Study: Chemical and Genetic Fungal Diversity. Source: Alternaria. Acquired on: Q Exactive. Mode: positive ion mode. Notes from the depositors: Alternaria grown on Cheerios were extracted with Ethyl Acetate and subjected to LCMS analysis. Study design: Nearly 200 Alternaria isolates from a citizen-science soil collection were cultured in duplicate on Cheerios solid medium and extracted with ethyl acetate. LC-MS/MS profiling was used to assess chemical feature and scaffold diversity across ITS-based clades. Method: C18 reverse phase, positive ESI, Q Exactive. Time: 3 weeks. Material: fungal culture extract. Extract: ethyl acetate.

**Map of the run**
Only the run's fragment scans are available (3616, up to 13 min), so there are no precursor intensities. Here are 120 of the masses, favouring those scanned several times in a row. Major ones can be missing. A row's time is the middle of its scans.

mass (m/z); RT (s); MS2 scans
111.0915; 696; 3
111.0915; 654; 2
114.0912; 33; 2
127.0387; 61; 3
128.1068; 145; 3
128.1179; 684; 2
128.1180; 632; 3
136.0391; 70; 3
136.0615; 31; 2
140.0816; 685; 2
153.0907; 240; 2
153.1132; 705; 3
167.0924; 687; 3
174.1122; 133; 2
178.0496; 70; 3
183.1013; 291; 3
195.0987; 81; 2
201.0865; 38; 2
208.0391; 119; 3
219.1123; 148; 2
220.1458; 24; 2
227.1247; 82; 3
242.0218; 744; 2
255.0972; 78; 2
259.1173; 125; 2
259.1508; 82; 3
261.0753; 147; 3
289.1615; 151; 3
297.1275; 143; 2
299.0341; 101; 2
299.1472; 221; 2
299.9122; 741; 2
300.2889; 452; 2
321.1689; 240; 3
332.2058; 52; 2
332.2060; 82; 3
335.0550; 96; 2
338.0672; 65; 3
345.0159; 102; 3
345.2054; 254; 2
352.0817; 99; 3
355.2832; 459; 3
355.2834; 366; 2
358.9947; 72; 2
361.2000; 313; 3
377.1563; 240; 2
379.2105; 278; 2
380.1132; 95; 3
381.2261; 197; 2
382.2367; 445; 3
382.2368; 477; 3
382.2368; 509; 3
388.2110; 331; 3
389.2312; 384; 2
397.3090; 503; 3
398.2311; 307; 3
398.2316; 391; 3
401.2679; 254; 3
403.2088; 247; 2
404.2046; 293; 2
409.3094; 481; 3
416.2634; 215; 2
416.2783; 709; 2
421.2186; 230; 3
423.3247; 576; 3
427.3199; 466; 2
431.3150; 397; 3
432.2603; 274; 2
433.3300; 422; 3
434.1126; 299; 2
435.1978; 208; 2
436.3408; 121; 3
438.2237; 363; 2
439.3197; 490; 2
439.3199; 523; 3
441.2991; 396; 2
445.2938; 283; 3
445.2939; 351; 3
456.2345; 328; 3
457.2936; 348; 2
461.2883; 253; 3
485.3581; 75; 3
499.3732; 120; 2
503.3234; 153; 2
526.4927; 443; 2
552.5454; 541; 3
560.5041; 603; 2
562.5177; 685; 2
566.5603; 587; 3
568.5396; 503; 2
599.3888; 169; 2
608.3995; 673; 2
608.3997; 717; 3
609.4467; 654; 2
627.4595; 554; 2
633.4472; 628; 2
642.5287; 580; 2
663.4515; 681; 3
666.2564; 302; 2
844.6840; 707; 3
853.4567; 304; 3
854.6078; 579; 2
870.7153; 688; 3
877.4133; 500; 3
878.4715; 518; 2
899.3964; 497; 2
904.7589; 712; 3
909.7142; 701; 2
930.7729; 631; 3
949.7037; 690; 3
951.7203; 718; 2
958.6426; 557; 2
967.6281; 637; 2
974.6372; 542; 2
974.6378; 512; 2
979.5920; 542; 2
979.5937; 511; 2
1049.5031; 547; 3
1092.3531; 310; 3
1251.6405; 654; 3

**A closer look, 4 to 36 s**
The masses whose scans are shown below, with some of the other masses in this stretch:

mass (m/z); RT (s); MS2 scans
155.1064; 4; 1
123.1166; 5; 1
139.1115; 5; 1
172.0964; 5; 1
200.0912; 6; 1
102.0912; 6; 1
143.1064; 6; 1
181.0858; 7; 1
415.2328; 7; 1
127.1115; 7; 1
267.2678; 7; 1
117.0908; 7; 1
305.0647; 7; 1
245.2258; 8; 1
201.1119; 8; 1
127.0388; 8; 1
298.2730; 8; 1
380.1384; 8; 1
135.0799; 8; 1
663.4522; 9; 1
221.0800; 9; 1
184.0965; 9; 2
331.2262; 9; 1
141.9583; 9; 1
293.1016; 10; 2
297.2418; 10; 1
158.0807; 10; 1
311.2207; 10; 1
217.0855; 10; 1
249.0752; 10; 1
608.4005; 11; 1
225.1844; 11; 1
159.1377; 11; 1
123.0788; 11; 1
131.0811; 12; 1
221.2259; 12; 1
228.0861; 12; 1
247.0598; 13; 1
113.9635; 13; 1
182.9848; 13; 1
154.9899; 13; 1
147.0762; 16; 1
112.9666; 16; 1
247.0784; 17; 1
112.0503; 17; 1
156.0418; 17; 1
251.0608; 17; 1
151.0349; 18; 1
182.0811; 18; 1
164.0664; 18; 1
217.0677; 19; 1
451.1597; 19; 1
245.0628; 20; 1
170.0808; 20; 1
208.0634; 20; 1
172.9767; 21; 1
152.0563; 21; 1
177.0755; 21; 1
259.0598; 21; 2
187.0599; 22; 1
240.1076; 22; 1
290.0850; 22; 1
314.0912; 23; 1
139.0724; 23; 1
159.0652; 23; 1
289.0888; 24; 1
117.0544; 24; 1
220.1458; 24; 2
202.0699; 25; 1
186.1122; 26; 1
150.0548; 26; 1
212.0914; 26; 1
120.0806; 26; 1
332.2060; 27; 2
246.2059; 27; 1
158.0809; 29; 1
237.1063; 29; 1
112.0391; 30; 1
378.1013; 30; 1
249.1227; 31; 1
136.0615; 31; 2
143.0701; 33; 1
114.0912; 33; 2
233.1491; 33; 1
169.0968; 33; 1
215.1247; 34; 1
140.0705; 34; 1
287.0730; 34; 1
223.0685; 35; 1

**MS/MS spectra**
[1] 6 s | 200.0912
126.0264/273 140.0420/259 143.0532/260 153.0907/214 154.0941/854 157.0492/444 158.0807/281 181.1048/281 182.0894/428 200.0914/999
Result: Ion formula C9H14NO4+; adduct and structure open. May be an in-source fragment.

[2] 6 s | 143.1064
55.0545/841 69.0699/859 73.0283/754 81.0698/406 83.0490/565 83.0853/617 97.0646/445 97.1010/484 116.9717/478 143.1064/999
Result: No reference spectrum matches. No formula scored well. Mass differences fit CH2O2 to 97.1010, C2H6O to 97.0646, C2H4O2 to 83.0853. Small ions: 97.1010 C7H13+, 97.0646 C6H9O+, 83.0853 C6H11+, 83.0490 C5H7O+, 81.0698 C6H9+, 73.0283 C3H5O2+, 69.0699 C5H9+, 55.0545 C4H7+.

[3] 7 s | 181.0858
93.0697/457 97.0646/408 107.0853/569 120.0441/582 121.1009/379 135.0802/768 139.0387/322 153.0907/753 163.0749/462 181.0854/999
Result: Ion formula C10H13O3+; adduct and structure open. Confidence 1.00.
Peaks:
- 93.0697 C7H9+ (loss of C3H4O3)
- 97.0646 C6H9O+ (loss of C4H4O2)
- 107.0853 C8H11+ (loss of C2H2O3)
- 135.0802 C9H11O+ (loss of CH2O2)
- 139.0387 C7H7O3+ (loss of C3H6)
- 153.0907 C9H13O2+ (loss of CO)
- 163.0749 C10H11O2+ (loss of H2O)
- 181.0854 C10H13O3+ precursor

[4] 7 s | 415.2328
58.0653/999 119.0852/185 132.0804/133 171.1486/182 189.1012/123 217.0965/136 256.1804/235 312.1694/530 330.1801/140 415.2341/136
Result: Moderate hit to Tentoxin, CC(C)CC1NC(=O)C(C)N(C)C(=O)CNC(=O)C(=Cc2ccccc2)N(C)C1=O; C22H30N4O4 as [M+H]+. The formula is firmer than the structure.
Peaks:
- 58.0653 C3H8N+
- 132.0804 C9H10N+
- 171.1486 C9H19N2O+
- 189.1012 C11H13N2O+
- 217.0965 C12H13N2O2+
- 256.1804 C16H22N3+
- 312.1694 C18H22N3O2+
- 330.1801 C18H24N3O3+ (loss of C4H7NO)
- 415.2341 C22H31N4O4+ precursor

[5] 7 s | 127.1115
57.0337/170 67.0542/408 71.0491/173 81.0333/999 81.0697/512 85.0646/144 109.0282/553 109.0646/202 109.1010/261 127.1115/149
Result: Likely formula C8H14O ([M+H]+, ion C8H15O+).

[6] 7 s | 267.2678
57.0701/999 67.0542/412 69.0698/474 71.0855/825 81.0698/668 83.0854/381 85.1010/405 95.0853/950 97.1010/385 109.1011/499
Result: Likely formula C18H34O ([M+H]+, ion C18H35O+). Confidence 0.70.
Peaks:
- 57.0701 C4H9+
- 67.0542 C5H7+
- 69.0698 C5H9+
- 71.0855 C5H11+
- 81.0698 C6H9+
- 83.0854 C6H11+
- 85.1010 C6H13+
- 95.0853 C7H11+
- 97.1010 C7H13+
- 109.1011 C8H13+
Ranked candidates for C18H34O [M+H]+:
- octadec-1-yn-3-ol, C#CC(O)CCCCCCCCCCCCCCC 0.05
- octadec-1-en-5-one, C=CCCC(=O)CCCCCCCCCCCCC 0.05
- octadec-17-en-6-one, C=CCCCCCCCCCCC(=O)CCCCC 0.04
- other 0.86

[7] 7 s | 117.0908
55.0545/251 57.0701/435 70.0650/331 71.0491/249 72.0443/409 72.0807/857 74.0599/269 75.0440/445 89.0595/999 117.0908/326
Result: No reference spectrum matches. No formula scored well. Mass differences fit C2H4 to 89.0595, C3H6 to 75.0440, C2H6O to 71.0491, C2H4O2 to 57.0701. Small ions: 89.0595 C4H9O2+, 75.0440 C3H7O2+, 74.0599 C3H8NO+, 72.0807 C4H10N+, 72.0443 C3H6NO+, 71.0491 C4H7O+, 70.0650 C4H8N+, 57.0701 C4H9+, 55.0545 C4H7+. Commonly read as 89.0595 (polyethylene glycol unit), 70.0650 (proline immonium), though other structures fit.

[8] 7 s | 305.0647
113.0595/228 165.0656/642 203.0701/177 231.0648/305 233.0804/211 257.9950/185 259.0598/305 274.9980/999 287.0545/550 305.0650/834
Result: Likely formula C15H12O7 ([M+H]+, ion C15H13O7+).

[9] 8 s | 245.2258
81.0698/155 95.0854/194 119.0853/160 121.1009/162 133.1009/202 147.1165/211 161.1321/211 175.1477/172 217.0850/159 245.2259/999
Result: Precursor ion composition C18H29+; no structure assigned.
Peaks:
- 81.0698 C6H9+
- 95.0854 C7H11+
- 119.0853 C9H11+
- 133.1009 C10H13+
- 147.1165 C11H15+ (loss of C7H14)
- 161.1321 C12H17+ (loss of C6H12)
- 175.1477 C13H19+ (loss of C5H10)
- 245.2259 C18H29+ precursor

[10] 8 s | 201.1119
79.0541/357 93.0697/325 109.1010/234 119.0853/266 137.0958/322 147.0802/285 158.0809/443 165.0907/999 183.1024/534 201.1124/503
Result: Likely formula C10H16O4 ([M+H]+, ion C10H17O4+). Confidence 0.86.
Peaks:
- 79.0541 C6H7+
- 93.0697 C7H9+
- 109.1010 C8H13+ (loss of C2H4O4)
- 119.0853 C9H11+
- 137.0958 C9H13O+ (loss of CH2O2 + H2O)
- 147.0802 C10H11O+ (loss of 3 H2O)
- 165.0907 C10H13O2+ (loss of 2 H2O)
- 201.1124 C10H17O4+ precursor

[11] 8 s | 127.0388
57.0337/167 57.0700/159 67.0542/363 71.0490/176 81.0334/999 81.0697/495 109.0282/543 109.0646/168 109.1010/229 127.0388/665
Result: Ion formula C6H7O3+; adduct and structure open. Confidence 1.00.
Peaks:
- 57.0337 C3H5O+ (loss of C3H2O2)
- 71.0490 C4H7O+ (loss of C2O2)
- 81.0334 C5H5O+ (loss of CH2O2)
- 109.0282 C6H5O2+ (loss of H2O)
- 127.0388 C6H7O3+ precursor

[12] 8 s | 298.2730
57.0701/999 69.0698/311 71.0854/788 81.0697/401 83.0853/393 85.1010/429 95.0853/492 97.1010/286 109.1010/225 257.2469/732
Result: Ion formula C18H36NO2+; adduct and structure open. Confidence 1.00.
Peaks:
- 57.0701 C4H9+
- 69.0698 C5H9+
- 71.0854 C5H11+
- 81.0697 C6H9+
- 83.0853 C6H11+
- 85.1010 C6H13+
- 95.0853 C7H11+
- 97.1010 C7H13+
- 109.1010 C8H13+
- 257.2469 C16H33O2+ (loss of C2H3N)

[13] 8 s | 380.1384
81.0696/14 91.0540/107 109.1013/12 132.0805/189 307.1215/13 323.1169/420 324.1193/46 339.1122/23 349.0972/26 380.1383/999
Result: Formula C24H17N3O2, ion [M+H]+. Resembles Benzomalvin B (CN1C(=O)c2ccccc2-n2c(nc3ccccc3c2=O)C1=Cc1ccccc1) but not peak for peak; possibly an isomer.
Peaks:
- 91.0540 C7H7+
- 132.0805 C9H10N+
- 307.1215 C22H15N2+ (loss of C2H3NO2)
- 323.1169 C22H15N2O+ (loss of C2H3NO)
- 339.1122 C22H15N2O2+ (loss of C2H3N)
- 349.0972 C23H13N2O2+ (loss of CH5N)
- 380.1383 C24H18N3O2+ precursor

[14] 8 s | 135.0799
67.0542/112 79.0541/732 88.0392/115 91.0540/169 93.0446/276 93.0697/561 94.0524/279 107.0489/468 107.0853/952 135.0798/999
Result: Ion formula C9H11O+; adduct and structure open. Confidence 1.00.
Peaks:
- 67.0542 C5H7+ (loss of C4H4O)
- 79.0541 C6H7+ (loss of C3H4O)
- 91.0540 C7H7+ (loss of C2H4O)
- 93.0697 C7H9+ (loss of C2H2O)
- 107.0489 C7H7O+ (loss of C2H4)
- 107.0853 C8H11+ (loss of CO)
- 135.0798 C9H11O+ precursor

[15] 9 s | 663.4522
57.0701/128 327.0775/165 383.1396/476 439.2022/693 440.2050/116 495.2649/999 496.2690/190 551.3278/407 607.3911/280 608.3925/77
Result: [M+H]+, C42H63O4P, CC(C)(C)c1ccc(OP(=O)(Oc2ccc(C(C)(C)C)cc2C(C)(C)C)Oc2ccc(C(C)(C)C)cc2C(C)(C)C)c(C(C)(C)C)c1, Tris(2,4-di-tert-butylphenyl)phosphate [level 2].
Peaks:
- 327.0775 C18H16O4P+
- 383.1396 C22H24O4P+
- 439.2022 C26H32O4P+
- 495.2649 C30H40O4P+
- 551.3278 C34H48O4P+
- 607.3911 C38H56O4P+ (loss of C4H8)

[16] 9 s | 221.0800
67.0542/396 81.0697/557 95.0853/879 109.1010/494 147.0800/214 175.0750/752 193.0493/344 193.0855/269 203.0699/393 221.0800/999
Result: Ion formula C12H13O4+; adduct and structure open. May be an in-source fragment. Confidence 0.99.
Peaks:
- 67.0542 C5H7+
- 81.0697 C6H9+
- 147.0800 C10H11O+ (loss of C2H2O3)
- 175.0750 C11H11O2+ (loss of CH2O2)
- 193.0493 C10H9O4+ (loss of C2H4)
- 193.0855 C11H13O3+ (loss of CO)
- 203.0699 C12H11O3+ (loss of H2O)
- 221.0800 C12H13O4+ precursor

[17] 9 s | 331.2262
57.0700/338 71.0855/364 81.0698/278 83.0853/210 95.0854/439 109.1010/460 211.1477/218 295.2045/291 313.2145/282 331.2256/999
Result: Ion formula C21H31O3+; adduct and structure open. Confidence 1.00. Class: Prenol lipids.
Peaks:
- 57.0700 C4H9+
- 71.0855 C5H11+
- 81.0698 C6H9+
- 83.0853 C6H11+
- 95.0854 C7H11+
- 109.1010 C8H13+
- 211.1477 C16H19+
- 295.2045 C21H27O+ (loss of 2 H2O)
- 313.2145 C21H29O2+ (loss of H2O)
- 331.2256 C21H31O3+ precursor

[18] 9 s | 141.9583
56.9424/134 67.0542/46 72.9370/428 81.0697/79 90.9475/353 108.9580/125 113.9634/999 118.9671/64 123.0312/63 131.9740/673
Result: Reads as inorganic or metal-containing ion. Confidence 0.80.

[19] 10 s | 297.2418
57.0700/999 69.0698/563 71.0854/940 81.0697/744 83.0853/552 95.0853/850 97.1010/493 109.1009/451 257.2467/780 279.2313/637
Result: Ion formula C18H33O3+; adduct and structure open. Confidence 1.00.
Peaks:
- 57.0700 C4H9+
- 69.0698 C5H9+
- 71.0854 C5H11+
- 81.0697 C6H9+
- 83.0853 C6H11+
- 95.0853 C7H11+
- 97.1010 C7H13+
- 109.1009 C8H13+
- 279.2313 C18H31O2+ (loss of H2O)

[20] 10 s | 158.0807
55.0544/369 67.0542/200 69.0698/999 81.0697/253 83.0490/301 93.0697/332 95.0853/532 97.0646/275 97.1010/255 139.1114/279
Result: Ion formula C7H12NO3+; adduct and structure open. Confidence 0.99.
Peaks:
- 55.0544 C4H7+
- 67.0542 C5H7+ (loss of C2H5NO3)
- 69.0698 C5H9+ (loss of C2H3NO3)
- 81.0697 C6H9+ (loss of CH3NO3)
- 83.0490 C5H7O+ (loss of C2H5NO2)
- 97.0646 C6H9O+ (loss of CH3NO2)

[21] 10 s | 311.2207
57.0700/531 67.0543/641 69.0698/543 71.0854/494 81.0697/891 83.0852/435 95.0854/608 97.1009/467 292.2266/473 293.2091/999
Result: Ion formula C18H31O4+; adduct and structure open. Confidence 1.00.
Peaks:
- 57.0700 C4H9+
- 67.0543 C5H7+
- 69.0698 C5H9+
- 71.0854 C5H11+
- 81.0697 C6H9+
- 83.0852 C6H11+
- 95.0854 C7H11+
- 97.1009 C7H13+

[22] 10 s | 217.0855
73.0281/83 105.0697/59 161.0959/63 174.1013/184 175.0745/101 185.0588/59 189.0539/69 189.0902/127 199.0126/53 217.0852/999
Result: Ion formula C13H13O3+; adduct and structure open. Confidence 1.00.
Peaks:
- 73.0281 C3H5O2+
- 105.0697 C8H9+
- 161.0959 C11H13O+ (loss of C2O2)
- 175.0745 C11H11O2+ (loss of C2H2O)
- 185.0588 C12H9O2+ (loss of CH4O)
- 189.0539 C11H9O3+ (loss of C2H4)
- 189.0902 C12H13O2+ (loss of CO)
- 217.0852 C13H13O3+ precursor

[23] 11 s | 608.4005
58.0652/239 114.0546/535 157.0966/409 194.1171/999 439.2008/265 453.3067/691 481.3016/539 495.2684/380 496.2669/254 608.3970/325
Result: Likely formula C31H53N5O7 ([M+H]+, ion C31H54N5O7+). Confidence 0.96.
Peaks:
- 58.0652 C3H8N+
- 114.0546 C5H8NO2+
- 157.0966 C7H13N2O2+
- 194.1171 C11H16NO2+
- 453.3067 C23H41N4O5+
- 481.3016 C24H41N4O6+
- 495.2684 C23H37N5O7+•
- 608.3970 C31H54N5O7+ precursor
Ranked candidates for C31H53N5O7 [M+H]+:
- CCC(C)C1NC(=O)C2CCCN2C(=O)C(C(C)CC)OC(=O)CCNC(=O)C(C)N(C)C(=O)C(C(C)CC)N(C)C1=O 0.07
- CCC(C)C1N=C(O)C2CCCN2C(=O)C(CC(C)C)OC(=O)CCN=C(O)C(C)N(C)C(=O)C(C(C)CC)N(C)C1=O 0.06
- other 0.87

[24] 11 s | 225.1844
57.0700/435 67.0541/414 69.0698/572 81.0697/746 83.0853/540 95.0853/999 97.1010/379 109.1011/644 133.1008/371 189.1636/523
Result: Ion formula C14H25O2+; adduct and structure open. Confidence 1.00.
Peaks:
- 57.0700 C4H9+
- 67.0541 C5H7+
- 69.0698 C5H9+
- 81.0697 C6H9+
- 83.0853 C6H11+
- 95.0853 C7H11+
- 97.1010 C7H13+
- 109.1011 C8H13+
- 189.1636 C14H21+ (loss of 2 H2O)

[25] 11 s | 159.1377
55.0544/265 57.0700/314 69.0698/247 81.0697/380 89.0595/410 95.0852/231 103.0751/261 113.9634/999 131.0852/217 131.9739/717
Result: Likely formula C9H18O2 ([M+H]+, ion C9H19O2+).

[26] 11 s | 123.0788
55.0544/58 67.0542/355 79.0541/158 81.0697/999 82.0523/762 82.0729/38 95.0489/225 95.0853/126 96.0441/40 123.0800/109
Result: Ion formula C8H11O+; adduct and structure open. Confidence 0.92.
Peaks:
- 55.0544 C4H7+ (loss of C4H4O)
- 67.0542 C5H7+ (loss of C3H4O)
- 79.0541 C6H7+ (loss of C2H4O)
- 81.0697 C6H9+ (loss of C2H2O)
- 95.0489 C6H7O+ (loss of C2H4)
- 95.0853 C7H11+ (loss of CO)
- 123.0800 C8H11O+ precursor

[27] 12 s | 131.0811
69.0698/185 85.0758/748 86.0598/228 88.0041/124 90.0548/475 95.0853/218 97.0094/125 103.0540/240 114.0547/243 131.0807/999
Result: Ion formula C5H11N2O2+; adduct and structure open. Confidence 1.00.
Peaks:
- 85.0758 C4H9N2+ (loss of CH2O2)
- 86.0598 C4H8NO+ (loss of CH3NO)
- 90.0548 C3H8NO2+ (loss of C2H3N)
- 114.0547 C5H8NO2+ (loss of NH3)
- 131.0807 C5H11N2O2+ precursor

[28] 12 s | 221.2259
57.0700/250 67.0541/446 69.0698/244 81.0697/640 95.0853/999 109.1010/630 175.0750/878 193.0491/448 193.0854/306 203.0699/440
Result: Ion formula C16H29+; adduct and structure open.

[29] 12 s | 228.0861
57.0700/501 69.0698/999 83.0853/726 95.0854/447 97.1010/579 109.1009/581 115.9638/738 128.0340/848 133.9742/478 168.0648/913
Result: Tentative composition C10H14NO5+. Another ion of the same compound would help confirm this. Confidence 0.80.
Peaks:
- 57.0700 C4H9+
- 69.0698 C5H9+
- 83.0853 C6H11+
- 95.0854 C7H11+
- 97.1010 C7H13+
- 109.1009 C8H13+
- 128.0340 C5H6NO3+
- 168.0648 C8H10NO3+ (loss of C2H4O2)

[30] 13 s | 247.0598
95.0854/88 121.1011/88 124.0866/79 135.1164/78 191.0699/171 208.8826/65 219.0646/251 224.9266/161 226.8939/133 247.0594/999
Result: Ion formula C13H11O5+; adduct and structure open. A better scan would help confirm this.

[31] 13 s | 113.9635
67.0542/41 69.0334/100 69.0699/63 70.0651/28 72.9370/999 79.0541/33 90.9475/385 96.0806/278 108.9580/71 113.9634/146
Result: Probably not a sample metabolite as such: iron adduct ion, FeC2H4NO+. A better scan would help confirm this. Confidence 0.95.

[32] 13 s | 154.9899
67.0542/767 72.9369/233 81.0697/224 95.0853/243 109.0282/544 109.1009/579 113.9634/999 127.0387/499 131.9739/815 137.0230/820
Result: Probably not a sample metabolite as such: iron adduct ion, FeC4H7N2O+. Confidence 0.93.

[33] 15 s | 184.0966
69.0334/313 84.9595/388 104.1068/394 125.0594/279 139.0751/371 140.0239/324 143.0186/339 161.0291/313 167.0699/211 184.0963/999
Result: Ion formula C9H14NO3+; adduct and structure open. A better scan would help confirm this.

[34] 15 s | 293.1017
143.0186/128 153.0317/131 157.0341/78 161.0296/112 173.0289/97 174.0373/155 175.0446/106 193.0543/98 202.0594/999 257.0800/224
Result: Ion formula C15H17O6+; adduct and structure open. A better scan would help confirm this. Much of the strong signal is not assigned to this ion.

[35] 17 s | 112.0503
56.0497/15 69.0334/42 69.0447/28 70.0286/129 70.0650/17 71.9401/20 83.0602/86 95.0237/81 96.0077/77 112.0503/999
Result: Likely formula C4H5N3O ([M+H]+, ion C4H6N3O+). Confidence 0.98. Class: Diazines.
Peaks:
- 56.0497 C3H6N+ (loss of CN2O)
- 69.0447 C3H5N2+ (loss of HNCO)
- 70.0286 C3H4NO+ (loss of CH2N2)
- 95.0237 C4H3N2O+ (loss of NH3)
- 112.0503 C4H6N3O+ precursor
Ranked candidates for C4H5N3O [M+H]+:
- Isocytosine, Nc1nc(=O)cc[nH]1 0.35
- Cytosine, N=c1ccnc(O)[nH]1 0.13
- 1,3-dihydro-1,3,5-triazepin-2-one, O=C1NC=CN=CN1 0.07
- other 0.45

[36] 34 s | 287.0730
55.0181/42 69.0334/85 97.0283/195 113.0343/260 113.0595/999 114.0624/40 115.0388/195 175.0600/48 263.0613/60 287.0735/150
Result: Ion formula C10H16NaO8+; adduct and structure open. Another ion of the same compound would help confirm this. Confidence 0.93.
Peaks:
- 55.0181 C3H3O+
- 69.0334 C4H5O+
- 97.0283 C5H5O2+
- 113.0595 C6H9O2+
- 115.0388 C5H7O3+
- 175.0600 C7H11O5+
- 287.0735 C10H16NaO8+ precursor

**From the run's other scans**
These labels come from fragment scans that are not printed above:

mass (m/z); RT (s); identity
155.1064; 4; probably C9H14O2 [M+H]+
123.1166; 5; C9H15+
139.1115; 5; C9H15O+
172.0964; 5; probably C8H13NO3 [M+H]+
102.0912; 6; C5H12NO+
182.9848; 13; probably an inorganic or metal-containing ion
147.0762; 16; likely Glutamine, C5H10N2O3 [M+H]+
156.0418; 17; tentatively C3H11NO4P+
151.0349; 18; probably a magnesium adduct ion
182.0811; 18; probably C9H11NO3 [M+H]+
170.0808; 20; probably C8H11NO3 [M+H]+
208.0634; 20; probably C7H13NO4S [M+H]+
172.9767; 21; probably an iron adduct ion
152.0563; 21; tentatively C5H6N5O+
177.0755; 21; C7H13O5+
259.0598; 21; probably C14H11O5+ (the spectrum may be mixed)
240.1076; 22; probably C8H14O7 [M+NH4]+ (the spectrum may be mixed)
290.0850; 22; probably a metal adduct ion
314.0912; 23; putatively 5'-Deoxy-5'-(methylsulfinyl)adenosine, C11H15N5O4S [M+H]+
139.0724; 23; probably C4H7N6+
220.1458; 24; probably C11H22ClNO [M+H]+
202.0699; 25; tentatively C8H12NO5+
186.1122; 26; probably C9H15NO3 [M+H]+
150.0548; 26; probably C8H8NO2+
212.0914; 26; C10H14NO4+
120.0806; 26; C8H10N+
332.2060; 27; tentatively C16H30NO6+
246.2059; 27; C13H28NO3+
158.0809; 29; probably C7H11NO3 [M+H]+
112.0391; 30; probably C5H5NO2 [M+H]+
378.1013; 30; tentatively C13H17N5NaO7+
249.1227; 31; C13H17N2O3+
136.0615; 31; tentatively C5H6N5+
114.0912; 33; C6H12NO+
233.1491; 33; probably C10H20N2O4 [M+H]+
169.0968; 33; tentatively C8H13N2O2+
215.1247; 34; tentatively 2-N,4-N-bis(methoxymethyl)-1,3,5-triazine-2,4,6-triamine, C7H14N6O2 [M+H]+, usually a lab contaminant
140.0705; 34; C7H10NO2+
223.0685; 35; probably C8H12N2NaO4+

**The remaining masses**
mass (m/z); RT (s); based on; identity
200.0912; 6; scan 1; probably C9H14NO4+
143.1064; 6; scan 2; not assigned
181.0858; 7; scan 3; C10H13O3+
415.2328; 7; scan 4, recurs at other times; tentatively Tentoxin or an isomer, C22H30N4O4 [M+H]+ (perhaps background, or a peak's tail)
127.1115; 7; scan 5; probably C8H14O [M+H]+
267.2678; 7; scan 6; probably C18H34O [M+H]+
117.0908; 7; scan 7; not assigned
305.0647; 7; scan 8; probably C15H12O7 [M+H]+
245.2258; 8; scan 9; C18H29+
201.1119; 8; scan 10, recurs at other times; probably C10H16O4 [M+H]+ (perhaps background, or a peak's tail)
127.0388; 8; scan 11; C6H7O3+
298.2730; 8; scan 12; C18H36NO2+
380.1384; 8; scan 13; tentatively Benzomalvin B or an isomer, C24H17N3O2 [M+H]+
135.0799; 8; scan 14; C9H11O+
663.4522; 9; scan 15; putatively Tris(2,4-di-tert-butylphenyl)phosphate, C42H63O4P [M+H]+, usually a lab contaminant
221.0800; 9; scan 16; C12H13O4+
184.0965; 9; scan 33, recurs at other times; probably C9H14NO3+ (perhaps background, or a peak's tail)
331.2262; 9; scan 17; C21H31O3+
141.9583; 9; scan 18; probably an inorganic or metal-containing ion
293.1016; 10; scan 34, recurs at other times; probably C15H17O6+ (the spectrum may be mixed) (perhaps background, or a peak's tail)
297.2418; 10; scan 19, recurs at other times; C18H33O3+ (perhaps background, or a peak's tail)
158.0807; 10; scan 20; C7H12NO3+
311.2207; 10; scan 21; C18H31O4+
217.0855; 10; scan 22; C13H13O3+
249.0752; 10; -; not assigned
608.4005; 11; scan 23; probably C31H53N5O7 [M+H]+
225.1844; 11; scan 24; C14H25O2+
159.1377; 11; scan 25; probably C9H18O2 [M+H]+
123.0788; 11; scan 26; C8H11O+
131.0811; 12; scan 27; C5H11N2O2+
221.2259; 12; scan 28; probably C16H29+
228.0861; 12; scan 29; tentatively C10H14NO5+
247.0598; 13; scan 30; probably C13H11O5+
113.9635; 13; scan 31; probably an iron adduct ion
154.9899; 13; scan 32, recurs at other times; probably an iron adduct ion (perhaps background, or a peak's tail)
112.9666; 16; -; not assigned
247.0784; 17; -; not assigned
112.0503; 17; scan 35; probably C4H5N3O [M+H]+
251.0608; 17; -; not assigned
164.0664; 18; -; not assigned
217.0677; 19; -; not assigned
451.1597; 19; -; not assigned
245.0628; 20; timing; probably [M+Na]+ of the molecule that gives 240.1076 (C8H14O7)
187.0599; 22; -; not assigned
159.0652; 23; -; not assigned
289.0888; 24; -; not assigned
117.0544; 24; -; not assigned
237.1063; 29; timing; probably [M+Na]+ of the molecule that gives 215.1247 (C7H14N6O2), usually a lab contaminant
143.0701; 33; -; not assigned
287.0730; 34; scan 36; probably C10H16NaO8+

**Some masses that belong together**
- At 22 s, 2 masses probably come from one molecule, C8H14O7: 240.1076 [M+NH4]+ and 245.0628 [M+Na]+.
- At 34 s, 2 masses probably come from one molecule, tentatively 2-N,4-N-bis(methoxymethyl)-1,3,5-triazine-2,4,6-triamine (C7H14N6O2), usually a lab contaminant: 215.1247 [M+H]+ and 237.1063 [M+Na]+.